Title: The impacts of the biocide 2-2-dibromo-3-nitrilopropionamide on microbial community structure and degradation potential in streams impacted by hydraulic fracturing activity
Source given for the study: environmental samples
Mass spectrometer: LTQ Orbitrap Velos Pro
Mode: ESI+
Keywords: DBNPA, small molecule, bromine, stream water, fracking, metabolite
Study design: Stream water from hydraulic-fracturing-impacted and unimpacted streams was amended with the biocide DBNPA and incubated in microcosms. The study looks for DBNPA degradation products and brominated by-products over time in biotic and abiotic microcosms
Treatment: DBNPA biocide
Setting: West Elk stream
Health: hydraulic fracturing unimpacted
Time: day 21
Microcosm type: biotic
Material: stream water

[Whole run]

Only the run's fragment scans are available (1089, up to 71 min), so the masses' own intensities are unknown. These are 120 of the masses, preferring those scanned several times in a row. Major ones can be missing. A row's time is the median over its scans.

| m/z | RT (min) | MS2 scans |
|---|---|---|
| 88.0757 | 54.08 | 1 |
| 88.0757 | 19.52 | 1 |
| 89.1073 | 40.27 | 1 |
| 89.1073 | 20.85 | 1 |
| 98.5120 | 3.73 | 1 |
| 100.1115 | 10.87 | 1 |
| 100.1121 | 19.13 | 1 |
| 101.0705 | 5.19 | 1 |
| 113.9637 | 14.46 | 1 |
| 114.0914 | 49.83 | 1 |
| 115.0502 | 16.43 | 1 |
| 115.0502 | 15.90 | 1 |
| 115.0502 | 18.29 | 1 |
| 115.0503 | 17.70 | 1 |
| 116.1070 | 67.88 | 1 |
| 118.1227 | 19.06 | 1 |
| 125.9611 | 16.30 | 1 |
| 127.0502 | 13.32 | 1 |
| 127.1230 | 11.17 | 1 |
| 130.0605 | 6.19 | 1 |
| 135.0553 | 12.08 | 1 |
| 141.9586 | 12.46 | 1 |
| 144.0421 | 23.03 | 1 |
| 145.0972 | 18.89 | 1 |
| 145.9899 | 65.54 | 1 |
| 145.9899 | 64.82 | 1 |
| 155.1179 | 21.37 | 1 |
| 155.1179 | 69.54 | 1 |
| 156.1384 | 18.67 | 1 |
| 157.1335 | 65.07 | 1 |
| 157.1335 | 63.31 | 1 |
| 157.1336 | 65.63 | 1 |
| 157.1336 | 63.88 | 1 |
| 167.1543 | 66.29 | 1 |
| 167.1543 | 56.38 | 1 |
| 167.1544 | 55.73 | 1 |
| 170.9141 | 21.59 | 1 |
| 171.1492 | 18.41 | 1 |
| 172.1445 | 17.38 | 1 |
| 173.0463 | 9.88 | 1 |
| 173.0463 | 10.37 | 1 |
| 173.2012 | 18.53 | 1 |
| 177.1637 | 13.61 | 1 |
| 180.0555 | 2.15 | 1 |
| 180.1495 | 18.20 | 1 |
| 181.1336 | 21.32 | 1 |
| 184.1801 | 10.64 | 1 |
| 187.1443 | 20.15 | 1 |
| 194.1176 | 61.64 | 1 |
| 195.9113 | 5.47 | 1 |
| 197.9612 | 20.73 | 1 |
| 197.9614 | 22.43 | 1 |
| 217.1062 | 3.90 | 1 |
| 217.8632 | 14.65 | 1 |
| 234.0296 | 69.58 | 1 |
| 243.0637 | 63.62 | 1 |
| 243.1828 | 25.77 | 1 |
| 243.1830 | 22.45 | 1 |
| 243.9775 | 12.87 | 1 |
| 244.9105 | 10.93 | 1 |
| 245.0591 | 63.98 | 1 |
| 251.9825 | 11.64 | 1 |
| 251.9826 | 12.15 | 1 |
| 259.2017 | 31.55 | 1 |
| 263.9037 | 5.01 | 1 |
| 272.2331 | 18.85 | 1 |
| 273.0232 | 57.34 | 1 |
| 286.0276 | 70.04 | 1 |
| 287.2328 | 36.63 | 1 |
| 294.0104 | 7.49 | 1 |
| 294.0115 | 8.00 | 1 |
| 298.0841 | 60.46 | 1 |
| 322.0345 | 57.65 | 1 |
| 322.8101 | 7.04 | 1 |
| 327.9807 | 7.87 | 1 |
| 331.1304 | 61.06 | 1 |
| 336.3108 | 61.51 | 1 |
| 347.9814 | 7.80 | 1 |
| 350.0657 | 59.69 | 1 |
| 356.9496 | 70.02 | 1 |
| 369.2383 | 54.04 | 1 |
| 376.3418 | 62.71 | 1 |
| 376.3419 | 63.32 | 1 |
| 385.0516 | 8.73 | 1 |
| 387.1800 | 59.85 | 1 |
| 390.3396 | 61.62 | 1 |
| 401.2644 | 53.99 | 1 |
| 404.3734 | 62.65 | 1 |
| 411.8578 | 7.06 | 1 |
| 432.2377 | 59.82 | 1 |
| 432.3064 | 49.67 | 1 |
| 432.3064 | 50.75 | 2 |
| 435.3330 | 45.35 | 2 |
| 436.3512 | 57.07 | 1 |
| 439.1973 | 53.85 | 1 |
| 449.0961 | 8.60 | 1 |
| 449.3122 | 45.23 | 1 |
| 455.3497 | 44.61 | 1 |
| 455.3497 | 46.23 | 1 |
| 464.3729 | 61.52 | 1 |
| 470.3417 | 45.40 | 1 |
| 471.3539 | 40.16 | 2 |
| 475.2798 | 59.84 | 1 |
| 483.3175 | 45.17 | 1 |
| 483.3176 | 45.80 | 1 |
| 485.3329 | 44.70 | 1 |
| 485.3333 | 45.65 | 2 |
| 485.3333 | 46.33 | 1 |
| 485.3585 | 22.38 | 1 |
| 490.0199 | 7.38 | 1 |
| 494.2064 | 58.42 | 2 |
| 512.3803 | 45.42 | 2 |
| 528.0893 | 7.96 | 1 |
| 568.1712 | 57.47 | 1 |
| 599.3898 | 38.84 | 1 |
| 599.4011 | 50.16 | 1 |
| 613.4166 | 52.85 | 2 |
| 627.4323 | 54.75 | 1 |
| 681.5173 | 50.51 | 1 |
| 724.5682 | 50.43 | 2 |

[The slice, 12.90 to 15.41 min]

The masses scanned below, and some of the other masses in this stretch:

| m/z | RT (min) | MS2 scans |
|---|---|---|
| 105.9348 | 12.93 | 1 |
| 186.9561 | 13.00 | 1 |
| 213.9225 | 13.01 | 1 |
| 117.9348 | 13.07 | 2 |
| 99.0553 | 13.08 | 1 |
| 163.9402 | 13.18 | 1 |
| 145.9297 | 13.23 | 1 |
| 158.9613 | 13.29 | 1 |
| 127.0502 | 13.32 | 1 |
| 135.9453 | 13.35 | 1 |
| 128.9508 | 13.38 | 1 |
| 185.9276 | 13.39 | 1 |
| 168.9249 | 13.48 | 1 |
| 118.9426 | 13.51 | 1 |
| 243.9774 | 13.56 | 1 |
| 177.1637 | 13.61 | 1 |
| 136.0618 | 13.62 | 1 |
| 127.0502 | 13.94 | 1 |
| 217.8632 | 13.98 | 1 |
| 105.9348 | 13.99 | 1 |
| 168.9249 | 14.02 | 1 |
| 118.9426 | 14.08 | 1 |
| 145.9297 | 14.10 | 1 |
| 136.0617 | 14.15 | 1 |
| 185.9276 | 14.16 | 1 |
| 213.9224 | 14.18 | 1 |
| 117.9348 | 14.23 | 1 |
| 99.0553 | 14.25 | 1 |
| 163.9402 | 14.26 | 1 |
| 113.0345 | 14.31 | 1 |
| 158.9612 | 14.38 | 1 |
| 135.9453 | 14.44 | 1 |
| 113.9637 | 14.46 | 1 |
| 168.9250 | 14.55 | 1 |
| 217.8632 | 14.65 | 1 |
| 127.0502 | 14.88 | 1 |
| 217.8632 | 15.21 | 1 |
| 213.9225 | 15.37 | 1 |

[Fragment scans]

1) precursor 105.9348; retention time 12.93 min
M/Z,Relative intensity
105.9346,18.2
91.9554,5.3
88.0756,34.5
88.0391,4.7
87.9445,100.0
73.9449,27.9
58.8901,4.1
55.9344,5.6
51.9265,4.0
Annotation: Reads as inorganic or metal-containing ion.

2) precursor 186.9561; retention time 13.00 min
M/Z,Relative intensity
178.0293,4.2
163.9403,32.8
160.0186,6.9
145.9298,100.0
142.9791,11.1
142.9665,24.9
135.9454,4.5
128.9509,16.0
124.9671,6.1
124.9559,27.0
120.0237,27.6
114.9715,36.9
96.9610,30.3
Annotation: Reads as inorganic or metal-containing ion.

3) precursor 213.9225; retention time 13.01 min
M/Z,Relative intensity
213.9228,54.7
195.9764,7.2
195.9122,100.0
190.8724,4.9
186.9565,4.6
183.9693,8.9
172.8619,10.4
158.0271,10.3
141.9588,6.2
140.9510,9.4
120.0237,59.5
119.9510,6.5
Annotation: Likely formula C5H2Cl3NO2 ([M+H]+, ion C5H3Cl3NO2+).
Assigned peaks:
- 140.9510 C3H3Cl2O2+
- 195.9122 C5HCl3NO+
- 213.9228 C5H3Cl3NO2+ precursor
Ranked candidates for C5H2Cl3NO2 [M+H]+:
- 3,4,5-trichloro-1H-pyrrole-2-carboxylic acid, O=C(O)c1[nH]c(Cl)c(Cl)c1Cl (0.27)
- 3,4,5-trichloro-6-hydroxy-1H-pyridin-2-one, O=c1[nH]c(O)c(Cl)c(Cl)c1Cl (0.14)
- 3,5,6-trichloro-4-hydroxy-1H-pyridin-2-one, O=c1[nH]c(Cl)c(Cl)c(O)c1Cl (0.04)
- something else (0.55)

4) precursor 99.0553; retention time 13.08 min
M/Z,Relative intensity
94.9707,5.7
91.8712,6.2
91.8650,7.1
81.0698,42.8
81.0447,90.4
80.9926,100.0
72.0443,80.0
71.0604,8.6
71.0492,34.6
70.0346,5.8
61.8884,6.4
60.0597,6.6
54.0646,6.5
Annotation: Ion formula probably C4H7N2O+. The call may need more than this one scan.

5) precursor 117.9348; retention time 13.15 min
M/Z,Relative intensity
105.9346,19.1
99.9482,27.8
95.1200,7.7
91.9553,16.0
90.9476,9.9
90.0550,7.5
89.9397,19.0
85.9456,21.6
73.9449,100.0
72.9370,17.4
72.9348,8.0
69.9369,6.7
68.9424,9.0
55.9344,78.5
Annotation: Reads as inorganic or metal-containing ion.

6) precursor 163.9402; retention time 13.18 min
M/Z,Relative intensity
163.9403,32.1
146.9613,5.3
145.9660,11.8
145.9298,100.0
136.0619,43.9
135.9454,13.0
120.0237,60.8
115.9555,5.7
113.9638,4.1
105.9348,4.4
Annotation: Reads as inorganic or metal-containing ion.

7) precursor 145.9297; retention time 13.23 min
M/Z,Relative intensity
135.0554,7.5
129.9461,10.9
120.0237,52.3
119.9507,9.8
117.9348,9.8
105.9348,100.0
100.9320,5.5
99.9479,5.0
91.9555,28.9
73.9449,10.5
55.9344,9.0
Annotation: Reads as inorganic or metal-containing ion.

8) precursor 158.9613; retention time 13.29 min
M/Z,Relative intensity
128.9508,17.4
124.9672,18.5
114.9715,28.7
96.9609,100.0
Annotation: Reads as salt cluster ion.

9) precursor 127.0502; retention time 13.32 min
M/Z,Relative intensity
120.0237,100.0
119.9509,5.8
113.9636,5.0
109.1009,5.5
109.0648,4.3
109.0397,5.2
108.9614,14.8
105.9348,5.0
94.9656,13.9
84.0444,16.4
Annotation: Likely formula C5H6N2O2 ([M+H]+, ion C5H7N2O2+). Much of the strong signal is not assigned to this ion.

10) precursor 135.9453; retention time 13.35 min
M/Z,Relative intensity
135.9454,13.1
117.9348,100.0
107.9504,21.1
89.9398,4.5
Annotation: Reads as inorganic or metal-containing ion.

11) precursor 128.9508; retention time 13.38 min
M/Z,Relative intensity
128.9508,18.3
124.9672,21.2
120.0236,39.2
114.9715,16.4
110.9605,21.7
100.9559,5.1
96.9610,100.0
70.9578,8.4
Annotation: Reads as inorganic or metal-containing ion.

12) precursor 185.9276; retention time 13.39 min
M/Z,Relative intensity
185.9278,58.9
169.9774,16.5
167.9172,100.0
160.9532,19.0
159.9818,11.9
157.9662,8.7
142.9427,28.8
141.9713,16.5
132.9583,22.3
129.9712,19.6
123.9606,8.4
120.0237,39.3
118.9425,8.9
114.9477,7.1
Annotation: Reads as inorganic or metal-containing ion.

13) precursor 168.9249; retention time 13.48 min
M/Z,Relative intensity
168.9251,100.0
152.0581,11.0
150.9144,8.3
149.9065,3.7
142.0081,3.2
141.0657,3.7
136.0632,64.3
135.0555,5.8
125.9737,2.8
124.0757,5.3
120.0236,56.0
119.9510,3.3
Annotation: Reads as inorganic or metal-containing ion. This scan alone may not settle the call.

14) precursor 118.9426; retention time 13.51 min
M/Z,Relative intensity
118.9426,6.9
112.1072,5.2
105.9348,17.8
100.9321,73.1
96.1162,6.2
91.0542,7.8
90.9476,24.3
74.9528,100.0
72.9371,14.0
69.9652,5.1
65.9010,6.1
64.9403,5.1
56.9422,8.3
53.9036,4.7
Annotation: Reads as inorganic or metal-containing ion.

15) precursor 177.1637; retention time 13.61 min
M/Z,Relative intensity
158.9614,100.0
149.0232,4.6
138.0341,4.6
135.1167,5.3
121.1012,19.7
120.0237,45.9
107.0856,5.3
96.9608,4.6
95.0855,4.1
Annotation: Ion formula probably C13H21+. Much of the strong signal is not assigned to this ion.

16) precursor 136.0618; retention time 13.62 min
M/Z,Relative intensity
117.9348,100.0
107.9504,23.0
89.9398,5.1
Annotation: Ion formula probably C5H6N5+. Much of the strong signal is not assigned to this ion.

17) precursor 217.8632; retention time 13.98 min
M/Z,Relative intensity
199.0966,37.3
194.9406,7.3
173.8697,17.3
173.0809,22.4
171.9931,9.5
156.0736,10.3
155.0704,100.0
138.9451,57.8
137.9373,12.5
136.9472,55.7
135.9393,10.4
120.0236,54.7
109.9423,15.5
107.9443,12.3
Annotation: Reads as inorganic or metal-containing ion.

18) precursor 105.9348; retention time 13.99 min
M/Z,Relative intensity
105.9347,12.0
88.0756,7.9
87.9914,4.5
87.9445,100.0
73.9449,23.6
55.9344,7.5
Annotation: Reads as inorganic or metal-containing ion.

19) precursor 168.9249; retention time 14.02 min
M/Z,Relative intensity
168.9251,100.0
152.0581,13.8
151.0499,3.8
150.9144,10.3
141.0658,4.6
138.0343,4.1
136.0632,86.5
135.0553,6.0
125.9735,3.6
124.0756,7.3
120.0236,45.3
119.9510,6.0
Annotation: Precursor loses H2O to 150.9144. No formula scored well. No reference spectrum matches.

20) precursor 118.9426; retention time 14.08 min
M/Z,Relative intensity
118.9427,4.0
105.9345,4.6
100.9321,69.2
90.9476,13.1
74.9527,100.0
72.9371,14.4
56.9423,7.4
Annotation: Reads as inorganic or metal-containing ion.

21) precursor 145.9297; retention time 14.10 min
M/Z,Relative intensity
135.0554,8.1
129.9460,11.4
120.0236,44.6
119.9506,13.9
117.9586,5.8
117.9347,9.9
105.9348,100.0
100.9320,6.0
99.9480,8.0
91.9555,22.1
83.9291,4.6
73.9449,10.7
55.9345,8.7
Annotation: Reads as inorganic or metal-containing ion.

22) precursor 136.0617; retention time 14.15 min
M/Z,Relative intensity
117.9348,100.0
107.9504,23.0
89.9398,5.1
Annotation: Ion formula probably C5H6N5+. Much of the strong signal is not assigned to this ion.

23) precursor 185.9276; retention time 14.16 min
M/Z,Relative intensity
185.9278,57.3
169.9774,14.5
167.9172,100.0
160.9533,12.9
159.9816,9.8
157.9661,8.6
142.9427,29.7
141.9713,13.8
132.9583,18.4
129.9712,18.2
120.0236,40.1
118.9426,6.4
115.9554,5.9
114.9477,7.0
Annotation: Reads as inorganic or metal-containing ion.

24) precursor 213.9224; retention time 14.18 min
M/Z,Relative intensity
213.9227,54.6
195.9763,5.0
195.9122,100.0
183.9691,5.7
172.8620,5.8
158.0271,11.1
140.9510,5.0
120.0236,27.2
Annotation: Likely formula C5H2Cl3NO2 ([M+H]+, ion C5H3Cl3NO2+).
Assigned peaks:
- 140.9510 C3H3Cl2O2+
- 195.9122 C5HCl3NO+
- 213.9227 C5H3Cl3NO2+ precursor
Ranked candidates for C5H2Cl3NO2 [M+H]+:
- 3,4,5-trichloro-1H-pyrrole-2-carboxylic acid, O=C(O)c1[nH]c(Cl)c(Cl)c1Cl (0.27)
- 3,4,5-trichloro-6-hydroxy-1H-pyridin-2-one, O=c1[nH]c(O)c(Cl)c(Cl)c1Cl (0.14)
- 3,5,6-trichloro-4-hydroxy-1H-pyridin-2-one, O=c1[nH]c(Cl)c(Cl)c(O)c1Cl (0.04)
- something else (0.55)

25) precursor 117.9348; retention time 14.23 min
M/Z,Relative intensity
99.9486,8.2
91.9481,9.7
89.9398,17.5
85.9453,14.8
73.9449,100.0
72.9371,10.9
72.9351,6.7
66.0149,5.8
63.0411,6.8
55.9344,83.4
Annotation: Reads as inorganic or metal-containing ion.

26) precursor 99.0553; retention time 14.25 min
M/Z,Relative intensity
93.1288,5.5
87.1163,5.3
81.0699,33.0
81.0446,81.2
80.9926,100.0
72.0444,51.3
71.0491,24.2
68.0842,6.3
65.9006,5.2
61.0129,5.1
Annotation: Likely formula C4H6N2O ([M+H]+, ion C4H7N2O+).

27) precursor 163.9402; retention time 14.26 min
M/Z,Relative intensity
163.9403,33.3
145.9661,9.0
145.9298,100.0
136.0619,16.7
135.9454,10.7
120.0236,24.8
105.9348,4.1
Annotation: Reads as inorganic or metal-containing ion.

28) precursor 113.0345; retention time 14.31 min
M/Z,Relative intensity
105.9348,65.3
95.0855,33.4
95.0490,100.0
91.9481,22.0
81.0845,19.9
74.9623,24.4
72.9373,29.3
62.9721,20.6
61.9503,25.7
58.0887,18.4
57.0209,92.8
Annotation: Ion formula probably C4H5N2O2+. Much of the strong signal is not assigned to this ion.

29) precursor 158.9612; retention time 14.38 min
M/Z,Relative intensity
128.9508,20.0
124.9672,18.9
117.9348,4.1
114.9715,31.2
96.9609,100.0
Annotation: Reads as inorganic or metal-containing ion.

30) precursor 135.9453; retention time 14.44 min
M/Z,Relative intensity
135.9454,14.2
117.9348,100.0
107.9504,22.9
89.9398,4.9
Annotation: Reads as inorganic or metal-containing ion.

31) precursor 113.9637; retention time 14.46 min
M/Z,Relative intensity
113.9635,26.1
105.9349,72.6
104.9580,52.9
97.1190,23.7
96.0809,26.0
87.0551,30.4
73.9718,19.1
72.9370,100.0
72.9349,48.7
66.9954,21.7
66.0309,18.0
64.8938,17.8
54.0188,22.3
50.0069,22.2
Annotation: No formula scored well. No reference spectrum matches.

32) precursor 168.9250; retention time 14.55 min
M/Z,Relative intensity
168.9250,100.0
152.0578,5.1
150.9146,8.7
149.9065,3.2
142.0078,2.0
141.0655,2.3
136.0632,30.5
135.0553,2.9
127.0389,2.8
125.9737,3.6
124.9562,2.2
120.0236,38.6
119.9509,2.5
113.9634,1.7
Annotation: Precursor loses H2O to 150.9146. No formula scored well. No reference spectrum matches.

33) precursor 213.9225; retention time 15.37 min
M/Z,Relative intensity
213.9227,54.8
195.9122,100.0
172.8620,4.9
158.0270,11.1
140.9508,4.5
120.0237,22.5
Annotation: Likely formula C5H2Cl3NO2 ([M+H]+, ion C5H3Cl3NO2+).
Assigned peaks:
- 140.9508 C3H3Cl2O2+
- 195.9122 C5HCl3NO+
- 213.9227 C5H3Cl3NO2+ precursor
Ranked candidates for C5H2Cl3NO2 [M+H]+:
- 3,4,5-trichloro-1H-pyrrole-2-carboxylic acid, O=C(O)c1[nH]c(Cl)c(Cl)c1Cl (0.27)
- 3,4,5-trichloro-6-hydroxy-1H-pyridin-2-one, O=c1[nH]c(O)c(Cl)c(Cl)c1Cl (0.14)
- 3,5,6-trichloro-4-hydroxy-1H-pyridin-2-one, O=c1[nH]c(Cl)c(Cl)c(O)c1Cl (0.04)
- something else (0.55)

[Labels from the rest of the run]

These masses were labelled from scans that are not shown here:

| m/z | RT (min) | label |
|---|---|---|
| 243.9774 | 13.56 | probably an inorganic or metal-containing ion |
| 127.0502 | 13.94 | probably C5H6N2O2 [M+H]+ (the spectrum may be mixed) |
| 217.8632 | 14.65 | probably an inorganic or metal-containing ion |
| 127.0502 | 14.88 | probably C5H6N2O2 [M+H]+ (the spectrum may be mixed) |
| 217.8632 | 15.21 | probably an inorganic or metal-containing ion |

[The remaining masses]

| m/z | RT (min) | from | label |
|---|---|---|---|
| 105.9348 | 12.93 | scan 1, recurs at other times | probably an inorganic or metal-containing ion (perhaps background, or a peak's tail) |
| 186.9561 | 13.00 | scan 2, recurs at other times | probably an inorganic or metal-containing ion (perhaps background, or a peak's tail) |
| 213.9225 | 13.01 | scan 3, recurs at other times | probably C5H2Cl3NO2 [M+H]+ (perhaps background, or a peak's tail) |
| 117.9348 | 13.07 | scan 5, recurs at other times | probably an inorganic or metal-containing ion (perhaps background, or a peak's tail) |
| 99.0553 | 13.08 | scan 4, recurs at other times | tentatively C4H7N2O+ (perhaps background, or a peak's tail) |
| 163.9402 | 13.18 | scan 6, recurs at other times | probably an inorganic or metal-containing ion (perhaps background, or a peak's tail) |
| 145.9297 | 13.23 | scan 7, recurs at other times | probably an inorganic or metal-containing ion (perhaps background, or a peak's tail) |
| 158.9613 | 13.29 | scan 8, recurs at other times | probably a salt cluster ion (perhaps background, or a peak's tail) |
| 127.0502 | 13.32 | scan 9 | probably C5H6N2O2 [M+H]+ (the spectrum may be mixed) |
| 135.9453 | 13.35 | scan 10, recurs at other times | probably an inorganic or metal-containing ion (perhaps background, or a peak's tail) |
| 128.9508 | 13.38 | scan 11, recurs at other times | probably an inorganic or metal-containing ion (perhaps background, or a peak's tail) |
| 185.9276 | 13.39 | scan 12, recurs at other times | probably an inorganic or metal-containing ion (perhaps background, or a peak's tail) |
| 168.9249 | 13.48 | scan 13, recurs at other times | probably an inorganic or metal-containing ion (perhaps background, or a peak's tail) |
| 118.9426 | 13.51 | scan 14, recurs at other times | probably an inorganic or metal-containing ion (perhaps background, or a peak's tail) |
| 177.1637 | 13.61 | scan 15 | tentatively C13H21+ (the spectrum may be mixed) |
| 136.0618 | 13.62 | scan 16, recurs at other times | tentatively C5H6N5+ (the spectrum may be mixed) (perhaps background, or a peak's tail) |
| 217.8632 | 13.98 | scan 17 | probably an inorganic or metal-containing ion |
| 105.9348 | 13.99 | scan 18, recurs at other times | probably an inorganic or metal-containing ion (perhaps background, or a peak's tail) |
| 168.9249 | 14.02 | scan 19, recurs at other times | unassigned (perhaps background, or a peak's tail) |
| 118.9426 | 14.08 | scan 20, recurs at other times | probably an inorganic or metal-containing ion (perhaps background, or a peak's tail) |
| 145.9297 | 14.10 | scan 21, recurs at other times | probably an inorganic or metal-containing ion (perhaps background, or a peak's tail) |
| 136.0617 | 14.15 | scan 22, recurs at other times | tentatively C5H6N5+ (the spectrum may be mixed) (perhaps background, or a peak's tail) |
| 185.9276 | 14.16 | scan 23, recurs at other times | probably an inorganic or metal-containing ion (perhaps background, or a peak's tail) |
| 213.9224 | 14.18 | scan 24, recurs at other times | probably C5H2Cl3NO2 [M+H]+ (perhaps background, or a peak's tail) |
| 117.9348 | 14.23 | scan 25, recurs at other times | probably an inorganic or metal-containing ion (perhaps background, or a peak's tail) |
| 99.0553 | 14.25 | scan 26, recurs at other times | probably C4H6N2O [M+H]+ (perhaps background, or a peak's tail) |
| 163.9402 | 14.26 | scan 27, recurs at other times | probably an inorganic or metal-containing ion (perhaps background, or a peak's tail) |
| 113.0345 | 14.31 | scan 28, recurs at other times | tentatively C4H5N2O2+ (the spectrum may be mixed) (perhaps background, or a peak's tail) |
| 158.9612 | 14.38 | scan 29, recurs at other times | probably an inorganic or metal-containing ion (perhaps background, or a peak's tail) |
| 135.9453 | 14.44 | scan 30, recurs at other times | probably an inorganic or metal-containing ion (perhaps background, or a peak's tail) |
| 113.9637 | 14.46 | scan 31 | unassigned |
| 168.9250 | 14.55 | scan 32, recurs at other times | unassigned (perhaps background, or a peak's tail) |
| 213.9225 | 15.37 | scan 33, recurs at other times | probably C5H2Cl3NO2 [M+H]+ (perhaps background, or a peak's tail) |